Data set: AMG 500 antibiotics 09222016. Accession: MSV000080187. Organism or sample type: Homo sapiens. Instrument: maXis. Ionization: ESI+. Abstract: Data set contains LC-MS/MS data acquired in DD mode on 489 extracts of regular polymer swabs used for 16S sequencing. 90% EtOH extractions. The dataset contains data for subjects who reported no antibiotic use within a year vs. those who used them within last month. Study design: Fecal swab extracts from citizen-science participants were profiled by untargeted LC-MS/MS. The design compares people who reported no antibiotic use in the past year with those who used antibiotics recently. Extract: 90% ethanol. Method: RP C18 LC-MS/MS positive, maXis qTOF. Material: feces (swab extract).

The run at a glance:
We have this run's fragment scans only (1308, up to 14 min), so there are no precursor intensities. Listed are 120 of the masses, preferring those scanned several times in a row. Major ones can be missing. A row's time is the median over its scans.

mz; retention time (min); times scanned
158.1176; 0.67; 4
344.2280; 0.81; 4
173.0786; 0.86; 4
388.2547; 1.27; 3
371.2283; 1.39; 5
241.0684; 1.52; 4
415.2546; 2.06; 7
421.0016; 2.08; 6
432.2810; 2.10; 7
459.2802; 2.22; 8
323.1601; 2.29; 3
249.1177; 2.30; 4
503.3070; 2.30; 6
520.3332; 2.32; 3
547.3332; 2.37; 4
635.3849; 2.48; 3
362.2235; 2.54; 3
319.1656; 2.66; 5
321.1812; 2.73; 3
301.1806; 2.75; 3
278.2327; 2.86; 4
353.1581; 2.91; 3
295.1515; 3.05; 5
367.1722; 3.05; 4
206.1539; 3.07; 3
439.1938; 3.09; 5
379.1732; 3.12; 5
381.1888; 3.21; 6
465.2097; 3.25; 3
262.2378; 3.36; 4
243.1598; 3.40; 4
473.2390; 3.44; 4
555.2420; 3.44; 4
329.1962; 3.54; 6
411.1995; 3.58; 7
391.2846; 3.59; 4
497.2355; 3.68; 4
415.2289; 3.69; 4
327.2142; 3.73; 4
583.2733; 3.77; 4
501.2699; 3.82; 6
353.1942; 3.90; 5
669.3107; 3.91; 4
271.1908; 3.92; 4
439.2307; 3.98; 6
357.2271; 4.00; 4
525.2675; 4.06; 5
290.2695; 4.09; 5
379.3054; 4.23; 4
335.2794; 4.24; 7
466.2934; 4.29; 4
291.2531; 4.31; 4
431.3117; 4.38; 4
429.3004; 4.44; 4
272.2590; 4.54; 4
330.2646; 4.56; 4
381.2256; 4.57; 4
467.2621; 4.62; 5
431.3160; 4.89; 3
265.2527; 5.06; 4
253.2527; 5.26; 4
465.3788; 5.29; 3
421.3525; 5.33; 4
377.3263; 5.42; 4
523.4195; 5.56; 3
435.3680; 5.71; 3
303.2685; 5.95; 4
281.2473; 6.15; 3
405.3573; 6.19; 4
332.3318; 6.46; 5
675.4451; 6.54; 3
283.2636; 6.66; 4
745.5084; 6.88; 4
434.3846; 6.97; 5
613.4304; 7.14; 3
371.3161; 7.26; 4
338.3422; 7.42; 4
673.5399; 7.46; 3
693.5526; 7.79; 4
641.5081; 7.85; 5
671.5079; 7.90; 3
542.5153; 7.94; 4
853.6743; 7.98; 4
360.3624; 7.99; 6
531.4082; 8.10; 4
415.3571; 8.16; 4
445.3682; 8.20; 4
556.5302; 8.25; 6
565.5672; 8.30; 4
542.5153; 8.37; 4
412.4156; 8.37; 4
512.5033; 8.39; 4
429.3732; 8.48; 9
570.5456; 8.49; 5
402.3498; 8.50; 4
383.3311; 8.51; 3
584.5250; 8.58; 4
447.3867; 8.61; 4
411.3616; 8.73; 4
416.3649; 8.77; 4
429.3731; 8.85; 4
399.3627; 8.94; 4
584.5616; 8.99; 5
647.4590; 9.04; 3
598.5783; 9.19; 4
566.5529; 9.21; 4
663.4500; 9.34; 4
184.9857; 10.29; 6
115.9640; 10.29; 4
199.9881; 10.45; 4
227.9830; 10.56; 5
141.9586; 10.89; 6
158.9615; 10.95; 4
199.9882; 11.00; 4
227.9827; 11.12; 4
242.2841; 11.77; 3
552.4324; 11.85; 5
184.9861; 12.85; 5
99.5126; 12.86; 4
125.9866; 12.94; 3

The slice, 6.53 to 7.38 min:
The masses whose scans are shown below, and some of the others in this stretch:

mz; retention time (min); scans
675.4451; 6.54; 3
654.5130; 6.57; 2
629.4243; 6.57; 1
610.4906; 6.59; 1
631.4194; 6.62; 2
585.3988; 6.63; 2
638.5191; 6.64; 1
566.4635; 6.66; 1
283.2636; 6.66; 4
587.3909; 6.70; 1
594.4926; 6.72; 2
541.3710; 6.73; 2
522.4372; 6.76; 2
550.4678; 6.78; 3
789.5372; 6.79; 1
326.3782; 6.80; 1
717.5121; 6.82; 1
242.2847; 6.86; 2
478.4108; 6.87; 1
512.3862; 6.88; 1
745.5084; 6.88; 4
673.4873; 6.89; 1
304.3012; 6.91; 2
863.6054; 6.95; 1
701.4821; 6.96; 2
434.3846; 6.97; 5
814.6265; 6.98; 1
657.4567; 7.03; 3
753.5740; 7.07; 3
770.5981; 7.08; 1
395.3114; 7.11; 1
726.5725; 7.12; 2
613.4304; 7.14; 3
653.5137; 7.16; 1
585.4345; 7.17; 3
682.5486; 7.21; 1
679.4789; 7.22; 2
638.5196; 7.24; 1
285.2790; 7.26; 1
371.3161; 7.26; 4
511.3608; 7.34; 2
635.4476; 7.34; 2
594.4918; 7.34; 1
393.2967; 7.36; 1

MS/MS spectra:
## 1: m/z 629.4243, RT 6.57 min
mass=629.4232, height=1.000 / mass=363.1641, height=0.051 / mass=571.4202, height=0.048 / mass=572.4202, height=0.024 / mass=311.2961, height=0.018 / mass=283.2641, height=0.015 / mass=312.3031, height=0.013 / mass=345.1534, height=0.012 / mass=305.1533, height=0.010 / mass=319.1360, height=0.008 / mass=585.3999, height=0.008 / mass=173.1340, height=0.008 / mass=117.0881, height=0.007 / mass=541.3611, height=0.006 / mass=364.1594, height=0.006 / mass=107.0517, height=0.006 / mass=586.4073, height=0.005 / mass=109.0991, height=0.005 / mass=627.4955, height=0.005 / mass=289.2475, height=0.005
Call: C32H62NaO10+; most likely C32H62O10 as [M+Na]+. No structure assigned. Class: Carboxylic acids and derivatives.
Possible structures for C32H62O10 [M+Na]+ (probability):
- CCCCCCCCCCCCCCCCCC(=O)OCCOCCOCCOCCOCCOCCOCC(=O)O (51%)
- not listed (49%)
Peak formulas, by exact mass:
- 283.2641 = C18H35O2+
- 311.2961 = C20H39O2+
- 319.1360 = C12H24NaO8+
- 629.4232 = C32H62NaO10+ precursor

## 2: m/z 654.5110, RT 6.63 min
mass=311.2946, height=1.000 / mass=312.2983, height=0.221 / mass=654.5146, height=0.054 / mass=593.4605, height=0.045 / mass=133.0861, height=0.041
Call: [M+NH4]+ of C34H68O10; probably CCCCCCCCCCCCCCCCCC(=O)OCCOCCOCCOCCOCCOCCOCCOCCO or a near isomer. Class: Fatty Acyls.
Peak formulas, by exact mass:
- 311.2946 = C20H39O2+
- 593.4605 = C32H65O9+ (C2H7NO lost)
- 654.5146 = C34H72NO10+ precursor

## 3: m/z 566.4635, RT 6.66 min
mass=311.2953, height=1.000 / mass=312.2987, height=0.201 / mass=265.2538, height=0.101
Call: [M+NH4]+ of C30H60O8; probably CCCCCCCCCCCCCCCCCC(=O)OCCOCCOCCOCCOCCOCCO or a near isomer. Class: Fatty Acyls.
Peak formulas, by exact mass:
- 265.2538 = C18H33O+
- 311.2953 = C20H39O2+

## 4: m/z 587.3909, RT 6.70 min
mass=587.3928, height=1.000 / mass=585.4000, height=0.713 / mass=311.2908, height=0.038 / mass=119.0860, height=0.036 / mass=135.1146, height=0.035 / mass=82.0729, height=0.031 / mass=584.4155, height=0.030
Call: Comes out with scan 3, and the two masses fit one molecule, C30H60O8, as [M+NH4]+ there and [M+K]+ here. That would make the ion C30H60KO8+.

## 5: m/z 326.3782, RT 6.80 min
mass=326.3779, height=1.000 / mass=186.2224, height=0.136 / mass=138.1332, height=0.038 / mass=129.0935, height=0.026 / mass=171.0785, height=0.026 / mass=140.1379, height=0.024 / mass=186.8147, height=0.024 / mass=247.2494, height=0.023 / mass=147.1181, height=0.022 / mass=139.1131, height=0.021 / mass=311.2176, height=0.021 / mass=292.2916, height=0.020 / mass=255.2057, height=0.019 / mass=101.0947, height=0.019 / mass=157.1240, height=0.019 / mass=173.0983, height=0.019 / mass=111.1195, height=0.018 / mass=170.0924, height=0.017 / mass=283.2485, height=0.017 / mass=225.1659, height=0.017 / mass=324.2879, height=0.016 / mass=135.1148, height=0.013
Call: Tentatively Didecyl-dimethylammonium, CCCCCCCCCC[N+](C)(C)CCCCCCCCCC or a related isomer (C22H48N, [M]+).

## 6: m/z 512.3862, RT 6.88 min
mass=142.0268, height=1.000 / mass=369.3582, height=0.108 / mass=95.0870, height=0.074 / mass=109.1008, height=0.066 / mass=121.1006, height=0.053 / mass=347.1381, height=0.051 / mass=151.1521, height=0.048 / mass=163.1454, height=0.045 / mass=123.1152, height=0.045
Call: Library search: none. No confident formula. Fragments with one fitting formula: 121.1006 C9H13+, 109.1008 C8H13+.

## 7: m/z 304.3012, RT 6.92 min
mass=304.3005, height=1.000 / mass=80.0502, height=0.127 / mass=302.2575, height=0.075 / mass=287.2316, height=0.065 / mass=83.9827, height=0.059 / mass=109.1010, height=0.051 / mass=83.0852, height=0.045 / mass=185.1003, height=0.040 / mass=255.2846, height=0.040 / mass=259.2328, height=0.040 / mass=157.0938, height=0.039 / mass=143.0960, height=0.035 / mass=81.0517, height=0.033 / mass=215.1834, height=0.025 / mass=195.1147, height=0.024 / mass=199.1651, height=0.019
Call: Best ion formula, uncertain: C21H38N+. This scan alone may not settle the call.

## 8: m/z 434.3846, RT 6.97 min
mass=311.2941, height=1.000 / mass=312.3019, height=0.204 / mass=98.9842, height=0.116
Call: The ion is C24H52NO5+. Some main peaks are unassigned, so the spectrum may be mixed.

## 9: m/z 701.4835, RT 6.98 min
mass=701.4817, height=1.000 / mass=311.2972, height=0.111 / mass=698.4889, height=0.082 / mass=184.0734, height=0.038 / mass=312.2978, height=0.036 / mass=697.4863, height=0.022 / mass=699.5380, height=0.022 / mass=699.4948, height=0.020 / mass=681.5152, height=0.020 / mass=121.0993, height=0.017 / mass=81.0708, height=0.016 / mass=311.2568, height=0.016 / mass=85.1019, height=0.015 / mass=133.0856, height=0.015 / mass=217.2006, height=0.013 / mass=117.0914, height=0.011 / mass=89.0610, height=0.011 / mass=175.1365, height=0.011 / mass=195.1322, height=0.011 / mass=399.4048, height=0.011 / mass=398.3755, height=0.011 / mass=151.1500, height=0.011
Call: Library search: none. No confident formula. Fragments with one fitting formula: 117.0914 C6H13O2+, 85.1019 C6H13+, 81.0708 C6H9+.

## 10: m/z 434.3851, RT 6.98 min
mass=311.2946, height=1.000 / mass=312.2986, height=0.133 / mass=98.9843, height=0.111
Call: The ion is C24H52NO5+. This scan alone may not settle the call. Some main peaks are unassigned, so the spectrum may be mixed.

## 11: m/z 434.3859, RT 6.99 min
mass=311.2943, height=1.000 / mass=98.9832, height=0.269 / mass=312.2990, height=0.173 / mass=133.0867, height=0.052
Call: The ion is C24H52NO5+. Some main peaks are unassigned, so the spectrum may be mixed.

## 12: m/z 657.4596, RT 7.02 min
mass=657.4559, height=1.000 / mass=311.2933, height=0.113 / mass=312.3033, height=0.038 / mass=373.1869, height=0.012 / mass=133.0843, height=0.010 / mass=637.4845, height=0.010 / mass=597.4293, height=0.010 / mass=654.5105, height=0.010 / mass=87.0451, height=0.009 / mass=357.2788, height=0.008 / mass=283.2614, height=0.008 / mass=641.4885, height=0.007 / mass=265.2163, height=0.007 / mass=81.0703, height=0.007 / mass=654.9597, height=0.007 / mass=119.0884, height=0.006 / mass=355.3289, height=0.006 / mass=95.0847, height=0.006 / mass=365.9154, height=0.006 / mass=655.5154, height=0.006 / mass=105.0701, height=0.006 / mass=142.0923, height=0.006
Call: Tentatively CCCCCCCCCCCCCCCCCC(=O)OCCOCCOCCOCCOCCOCCOCCOC(C)=O or a related isomer (C34H66O10, [M+Na]+).
Peak formulas, by exact mass:
- 81.0703 = C6H9+
- 95.0847 = C7H11+
- 105.0701 = C8H9+
- 265.2163 = C17H29O2+
- 283.2614 = C18H35O2+
- 311.2933 = C20H39O2+
- 357.2788 = C24H37O2+
- 597.4293 = C32H62NaO8+ (C2H4O2 lost)
- 657.4559 = C34H66NaO10+ precursor

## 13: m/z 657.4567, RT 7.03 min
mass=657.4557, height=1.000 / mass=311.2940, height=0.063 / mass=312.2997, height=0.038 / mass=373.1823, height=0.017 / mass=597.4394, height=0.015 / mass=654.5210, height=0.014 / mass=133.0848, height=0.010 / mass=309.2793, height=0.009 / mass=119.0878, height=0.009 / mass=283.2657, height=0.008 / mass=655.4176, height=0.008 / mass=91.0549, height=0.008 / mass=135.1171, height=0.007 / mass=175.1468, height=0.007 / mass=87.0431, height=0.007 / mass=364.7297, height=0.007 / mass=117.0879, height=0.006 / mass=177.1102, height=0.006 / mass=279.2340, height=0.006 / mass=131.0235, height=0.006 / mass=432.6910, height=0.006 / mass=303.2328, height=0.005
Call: Tentatively CCCCCCCCCCCCCCCCCC(=O)OCCOCCOCCOCCOCCOCCOCCOC(C)=O or a related isomer (C34H66O10, [M+Na]+). This scan alone may not settle the call.
Peak formulas, by exact mass:
- 87.0431 = C4H7O2+
- 91.0549 = C7H7+
- 135.1171 = C10H15+
- 175.1468 = C13H19+
- 303.2328 = C20H31O2+
- 309.2793 = C20H37O2+
- 311.2940 = C20H39O2+
- 373.1823 = C16H30NaO8+
- 657.4557 = C34H66NaO10+ precursor

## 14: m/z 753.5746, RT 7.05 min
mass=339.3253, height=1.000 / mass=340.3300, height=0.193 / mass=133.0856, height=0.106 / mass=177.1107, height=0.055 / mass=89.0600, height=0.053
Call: Best ion formula, uncertain: C40H81O12+.
Possible structures for C40H80O12 [M+H]+ (probability):
- CCCCCCCCCCCCCCCCCCCC(=O)OCCOCCOCCOCCOCCOCCOCCOCCOCCOCCO (in silico) (20%)
- not listed (80%)
Peak formulas, by exact mass:
- 89.0600 = C4H9O2+
- 133.0856 = C6H13O3+
- 339.3253 = C22H43O2+

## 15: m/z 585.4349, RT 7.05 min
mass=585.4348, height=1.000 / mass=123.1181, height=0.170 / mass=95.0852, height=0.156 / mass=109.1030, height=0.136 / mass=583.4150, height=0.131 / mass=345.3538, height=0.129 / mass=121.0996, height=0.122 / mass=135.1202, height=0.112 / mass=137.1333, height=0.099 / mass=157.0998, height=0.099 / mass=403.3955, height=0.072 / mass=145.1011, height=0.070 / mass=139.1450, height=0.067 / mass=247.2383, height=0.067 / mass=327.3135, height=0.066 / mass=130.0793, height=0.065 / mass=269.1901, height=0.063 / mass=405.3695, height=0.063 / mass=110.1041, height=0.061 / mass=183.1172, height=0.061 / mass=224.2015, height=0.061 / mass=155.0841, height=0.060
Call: Best ion formula, uncertain: C33H61O8+. This scan alone may not settle the call.

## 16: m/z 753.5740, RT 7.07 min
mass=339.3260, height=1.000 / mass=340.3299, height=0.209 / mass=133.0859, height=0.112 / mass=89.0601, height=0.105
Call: Best ion formula, uncertain: C40H81O12+.
Possible structures for C40H80O12 [M+H]+ (probability):
- CCCCCCCCCCCCCCCCCCCC(=O)OCCOCCOCCOCCOCCOCCOCCOCCOCCOCCO (in silico) (20%)
- not listed (80%)
Peak formulas, by exact mass:
- 89.0601 = C4H9O2+
- 133.0859 = C6H13O3+
- 339.3260 = C22H43O2+

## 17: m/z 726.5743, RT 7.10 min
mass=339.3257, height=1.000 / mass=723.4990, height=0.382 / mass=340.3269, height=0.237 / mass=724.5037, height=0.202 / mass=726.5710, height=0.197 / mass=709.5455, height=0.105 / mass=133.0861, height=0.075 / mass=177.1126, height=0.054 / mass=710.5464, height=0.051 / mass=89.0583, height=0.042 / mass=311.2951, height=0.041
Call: C38H80NO11+; most likely C38H76O11 as [M+NH4]+. No structure assigned.
Possible structures for C38H76O11 [M+NH4]+ (probability):
- CCCCCCCCC=CCCCCCCCCOCCOCCOCCOCCOCCOCCOCCOCCOCCOCCO (23%)
- CCCCCCCCCCCCCCCCCCCC(=O)OCCOCCOCCOCCOCCOCCOCCOCCOCCO (in silico) (11%)
- not listed (66%)
Peak formulas, by exact mass:
- 311.2951 = C20H39O2+
- 339.3257 = C22H43O2+
- 709.5455 = C38H77O11+ (NH3 lost)
- 726.5710 = C38H80NO11+ precursor

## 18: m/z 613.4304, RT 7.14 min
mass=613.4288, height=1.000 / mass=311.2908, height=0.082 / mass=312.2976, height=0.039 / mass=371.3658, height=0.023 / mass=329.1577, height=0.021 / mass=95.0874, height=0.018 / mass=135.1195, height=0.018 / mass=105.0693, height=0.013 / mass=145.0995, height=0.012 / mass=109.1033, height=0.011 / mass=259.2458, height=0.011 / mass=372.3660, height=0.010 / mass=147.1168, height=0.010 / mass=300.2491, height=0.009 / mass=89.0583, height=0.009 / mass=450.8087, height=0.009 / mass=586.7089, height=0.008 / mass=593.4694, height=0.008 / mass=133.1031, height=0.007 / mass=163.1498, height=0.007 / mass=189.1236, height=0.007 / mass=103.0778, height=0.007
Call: Best ion formula, uncertain: C32H62NaO9+. This ion alone may not settle the call.

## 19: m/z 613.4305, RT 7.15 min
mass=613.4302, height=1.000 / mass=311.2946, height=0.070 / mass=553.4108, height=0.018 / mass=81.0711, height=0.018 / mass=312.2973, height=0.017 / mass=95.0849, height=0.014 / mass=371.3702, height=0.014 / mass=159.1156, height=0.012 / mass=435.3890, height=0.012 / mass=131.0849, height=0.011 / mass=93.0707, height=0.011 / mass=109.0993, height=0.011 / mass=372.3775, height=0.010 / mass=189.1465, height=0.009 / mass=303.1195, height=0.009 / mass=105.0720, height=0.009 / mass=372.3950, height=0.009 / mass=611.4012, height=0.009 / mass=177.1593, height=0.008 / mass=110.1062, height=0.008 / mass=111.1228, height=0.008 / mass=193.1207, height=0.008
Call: Tentatively CCCCCCCCCCCC(=O)OCCOCCOCCOCCOCCOCCOC(=O)CCCCCCC or a related isomer (C32H62O9, [M+Na]+). This ion alone may not settle the call.
Peak formulas, by exact mass:
- 93.0707 = C7H9+
- 95.0849 = C7H11+
- 131.0849 = C10H11+
- 159.1156 = C12H15+
- 193.1207 = C10H18NaO2+
- 311.2946 = C20H39O2+
- 553.4108 = C32H57O7+
- 613.4302 = C32H62NaO9+ precursor

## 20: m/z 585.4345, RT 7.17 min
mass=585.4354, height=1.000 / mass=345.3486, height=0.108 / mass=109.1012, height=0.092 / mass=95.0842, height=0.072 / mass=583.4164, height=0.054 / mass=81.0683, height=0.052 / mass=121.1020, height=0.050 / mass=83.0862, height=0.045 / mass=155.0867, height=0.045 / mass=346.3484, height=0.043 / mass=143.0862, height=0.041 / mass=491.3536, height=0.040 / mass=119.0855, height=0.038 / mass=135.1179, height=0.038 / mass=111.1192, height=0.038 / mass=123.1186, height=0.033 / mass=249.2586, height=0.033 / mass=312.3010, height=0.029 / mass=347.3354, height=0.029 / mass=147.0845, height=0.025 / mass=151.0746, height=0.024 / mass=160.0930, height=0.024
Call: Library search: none. No confident formula. Fragments with one fitting formula: 143.0862 C11H11+, 121.1020 C9H13+, 119.0855 C9H11+, 109.1012 C8H13+, 83.0862 C6H11+.

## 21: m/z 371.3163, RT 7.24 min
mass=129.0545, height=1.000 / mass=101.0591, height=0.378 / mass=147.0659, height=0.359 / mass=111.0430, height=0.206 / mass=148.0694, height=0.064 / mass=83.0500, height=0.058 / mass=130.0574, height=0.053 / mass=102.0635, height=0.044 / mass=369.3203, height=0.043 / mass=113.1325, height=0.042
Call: [M+H]+ of C22H42O4, probably Di(2-ethylhexyl) adipate, CCCCC(CC)COC(=O)CCCCC(=O)OCC(CC)CCCC.
Possible structures for C22H42O4 [M+H]+ (probability):
- Di(2-ethylhexyl) adipate, CCCCC(CC)COC(=O)CCCCC(=O)OCC(CC)CCCC (70%)
- bis(2,2,4-trimethylpentyl) hexanedioate, CC(C)CC(C)(C)COC(=O)CCCCC(=O)OCC(C)(C)CC(C)C (5%)
- Dioctyl adipate, CCCCCCCCOC(=O)CCCCC(=O)OCCCCCCCC (4%)
- not listed (21%)
Peak formulas, by exact mass:
- 83.0500 = C5H7O+
- 101.0591 = C5H9O2+
- 111.0430 = C6H7O2+
- 113.1325 = C8H17+
- 129.0545 = C6H9O3+
- 147.0659 = C6H11O4+

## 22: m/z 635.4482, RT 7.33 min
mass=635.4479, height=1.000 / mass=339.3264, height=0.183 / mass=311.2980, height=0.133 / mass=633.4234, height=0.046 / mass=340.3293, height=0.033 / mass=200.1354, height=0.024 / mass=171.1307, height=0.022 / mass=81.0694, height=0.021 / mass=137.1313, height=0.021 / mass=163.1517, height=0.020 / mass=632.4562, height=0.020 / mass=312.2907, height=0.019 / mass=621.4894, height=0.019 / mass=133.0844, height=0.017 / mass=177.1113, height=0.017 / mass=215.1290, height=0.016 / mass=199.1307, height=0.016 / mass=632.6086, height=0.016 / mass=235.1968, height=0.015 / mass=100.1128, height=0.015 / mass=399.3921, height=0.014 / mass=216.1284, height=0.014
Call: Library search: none. No confident formula. Fragments with one fitting formula: 100.1128 C6H14N+, 81.0694 C6H9+.

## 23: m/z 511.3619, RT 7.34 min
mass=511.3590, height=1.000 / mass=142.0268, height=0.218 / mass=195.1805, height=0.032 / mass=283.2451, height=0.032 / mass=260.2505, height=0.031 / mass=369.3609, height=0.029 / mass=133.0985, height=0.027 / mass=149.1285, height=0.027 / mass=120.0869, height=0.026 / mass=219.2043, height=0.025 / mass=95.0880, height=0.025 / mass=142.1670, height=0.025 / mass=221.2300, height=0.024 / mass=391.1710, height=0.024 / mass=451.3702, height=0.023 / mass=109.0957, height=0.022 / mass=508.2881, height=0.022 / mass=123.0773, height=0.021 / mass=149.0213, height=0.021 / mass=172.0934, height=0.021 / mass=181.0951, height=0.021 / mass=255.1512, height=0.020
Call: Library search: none. No confident formula.

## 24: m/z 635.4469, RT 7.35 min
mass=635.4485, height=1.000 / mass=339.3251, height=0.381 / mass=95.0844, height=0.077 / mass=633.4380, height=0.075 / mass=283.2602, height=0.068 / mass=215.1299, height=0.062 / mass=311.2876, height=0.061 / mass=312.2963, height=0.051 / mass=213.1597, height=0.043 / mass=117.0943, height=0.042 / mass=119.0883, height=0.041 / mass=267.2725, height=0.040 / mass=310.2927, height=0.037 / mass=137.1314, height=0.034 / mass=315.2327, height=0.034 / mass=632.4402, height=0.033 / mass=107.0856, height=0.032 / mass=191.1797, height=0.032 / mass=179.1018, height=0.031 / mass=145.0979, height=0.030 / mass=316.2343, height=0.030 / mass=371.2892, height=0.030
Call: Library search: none. No confident formula. Fragments with one fitting formula: 107.0856 C8H11+.

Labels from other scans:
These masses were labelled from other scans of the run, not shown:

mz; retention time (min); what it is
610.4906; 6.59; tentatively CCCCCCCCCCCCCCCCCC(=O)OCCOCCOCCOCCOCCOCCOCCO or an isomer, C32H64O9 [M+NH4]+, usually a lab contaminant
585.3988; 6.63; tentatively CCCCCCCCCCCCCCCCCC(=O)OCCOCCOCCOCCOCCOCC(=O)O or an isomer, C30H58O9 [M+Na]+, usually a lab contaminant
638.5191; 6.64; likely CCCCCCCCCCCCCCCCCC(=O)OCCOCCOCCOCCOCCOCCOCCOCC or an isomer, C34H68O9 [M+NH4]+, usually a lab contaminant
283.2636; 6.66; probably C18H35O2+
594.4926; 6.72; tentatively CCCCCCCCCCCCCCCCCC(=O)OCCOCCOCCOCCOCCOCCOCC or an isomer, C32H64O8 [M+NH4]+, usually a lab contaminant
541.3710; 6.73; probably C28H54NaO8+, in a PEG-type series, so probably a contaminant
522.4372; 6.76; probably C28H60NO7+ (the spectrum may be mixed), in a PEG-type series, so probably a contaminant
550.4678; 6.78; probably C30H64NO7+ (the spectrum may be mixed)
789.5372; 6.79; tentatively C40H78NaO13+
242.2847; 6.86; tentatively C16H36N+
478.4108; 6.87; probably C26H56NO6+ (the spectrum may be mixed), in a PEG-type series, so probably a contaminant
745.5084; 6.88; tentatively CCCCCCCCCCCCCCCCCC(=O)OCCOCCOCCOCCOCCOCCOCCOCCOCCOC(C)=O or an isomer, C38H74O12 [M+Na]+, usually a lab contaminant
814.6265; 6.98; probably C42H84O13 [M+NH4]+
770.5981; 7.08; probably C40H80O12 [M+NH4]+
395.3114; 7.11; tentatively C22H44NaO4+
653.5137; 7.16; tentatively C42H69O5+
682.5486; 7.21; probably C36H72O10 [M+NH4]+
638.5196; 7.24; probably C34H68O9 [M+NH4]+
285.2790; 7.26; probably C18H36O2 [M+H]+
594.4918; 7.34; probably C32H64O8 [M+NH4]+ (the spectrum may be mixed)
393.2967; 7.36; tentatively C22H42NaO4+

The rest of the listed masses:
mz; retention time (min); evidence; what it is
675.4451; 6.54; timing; probably [M+K]+ of the molecule that gives 654.5130 (C34H68O10), usually a lab contaminant
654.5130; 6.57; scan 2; likely CCCCCCCCCCCCCCCCCC(=O)OCCOCCOCCOCCOCCOCCOCCOCCO or an isomer, C34H68O10 [M+NH4]+, usually a lab contaminant
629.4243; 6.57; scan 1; probably C32H62O10 [M+Na]+, in a PEG-type series, so probably a contaminant
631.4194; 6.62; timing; probably [M+K]+ of the molecule that gives 610.4906 (tentatively CCCCCCCCCCCCCCCCCC(=O)OCCOCCOCCOCCOCCOCCOCCO or an isomer), usually a lab contaminant
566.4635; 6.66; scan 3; likely CCCCCCCCCCCCCCCCCC(=O)OCCOCCOCCOCCOCCOCCO or an isomer, C30H60O8 [M+NH4]+, usually a lab contaminant
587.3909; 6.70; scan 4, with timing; probably [M+K]+ of the molecule that gives 566.4635 (likely CCCCCCCCCCCCCCCCCC(=O)OCCOCCOCCOCCOCCOCCO or an isomer), usually a lab contaminant
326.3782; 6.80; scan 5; tentatively Didecyl-dimethylammonium or an isomer, C22H48N [M]+, usually a lab contaminant
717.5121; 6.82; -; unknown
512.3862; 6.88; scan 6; unknown
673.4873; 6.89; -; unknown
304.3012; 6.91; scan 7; tentatively C21H38N+
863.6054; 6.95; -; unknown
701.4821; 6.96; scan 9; unknown
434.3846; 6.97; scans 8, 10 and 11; probably C24H52NO5+ (the spectrum may be mixed), in a PEG-type series, so probably a contaminant
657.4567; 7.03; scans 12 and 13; tentatively CCCCCCCCCCCCCCCCCC(=O)OCCOCCOCCOCCOCCOCCOCCOC(C)=O or an isomer, C34H66O10 [M+Na]+, usually a lab contaminant
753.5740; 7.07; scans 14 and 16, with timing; probably [M+H]+ of the molecule that gives 770.5981 (C40H80O12)
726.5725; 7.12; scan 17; probably C38H76O11 [M+NH4]+
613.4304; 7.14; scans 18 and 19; tentatively CCCCCCCCCCCC(=O)OCCOCCOCCOCCOCCOCCOC(=O)CCCCCCC or an isomer, C32H62O9 [M+Na]+, usually a lab contaminant
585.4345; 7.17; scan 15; tentatively C33H61O8+
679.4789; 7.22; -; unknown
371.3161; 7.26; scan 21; likely Di(2-ethylhexyl) adipate, C22H42O4 [M+H]+, usually a lab contaminant
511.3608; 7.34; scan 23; unknown
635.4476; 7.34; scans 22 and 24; unknown

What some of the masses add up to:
- At 6.57 min, 2 masses probably come from one molecule, likely CCCCCCCCCCCCCCCCCC(=O)OCCOCCOCCOCCOCCOCCOCCOCCO or an isomer (C34H68O10), usually a lab contaminant: 654.5130 [M+NH4]+ and 675.4451 [M+K]+.
- At 6.59 min, 2 masses probably come from one molecule, tentatively CCCCCCCCCCCCCCCCCC(=O)OCCOCCOCCOCCOCCOCCOCCO or an isomer (C32H64O9), usually a lab contaminant: 610.4906 [M+NH4]+ and 631.4194 [M+K]+.
- At 6.66 min, 2 masses probably come from one molecule, likely CCCCCCCCCCCCCCCCCC(=O)OCCOCCOCCOCCOCCOCCO or an isomer (C30H60O8), usually a lab contaminant: 566.4635 [M+NH4]+ and 587.3909 [M+K]+.
- At 7.08 min, 2 masses probably come from one molecule, C40H80O12: 770.5981 [M+NH4]+ and 753.5740 [M+H]+.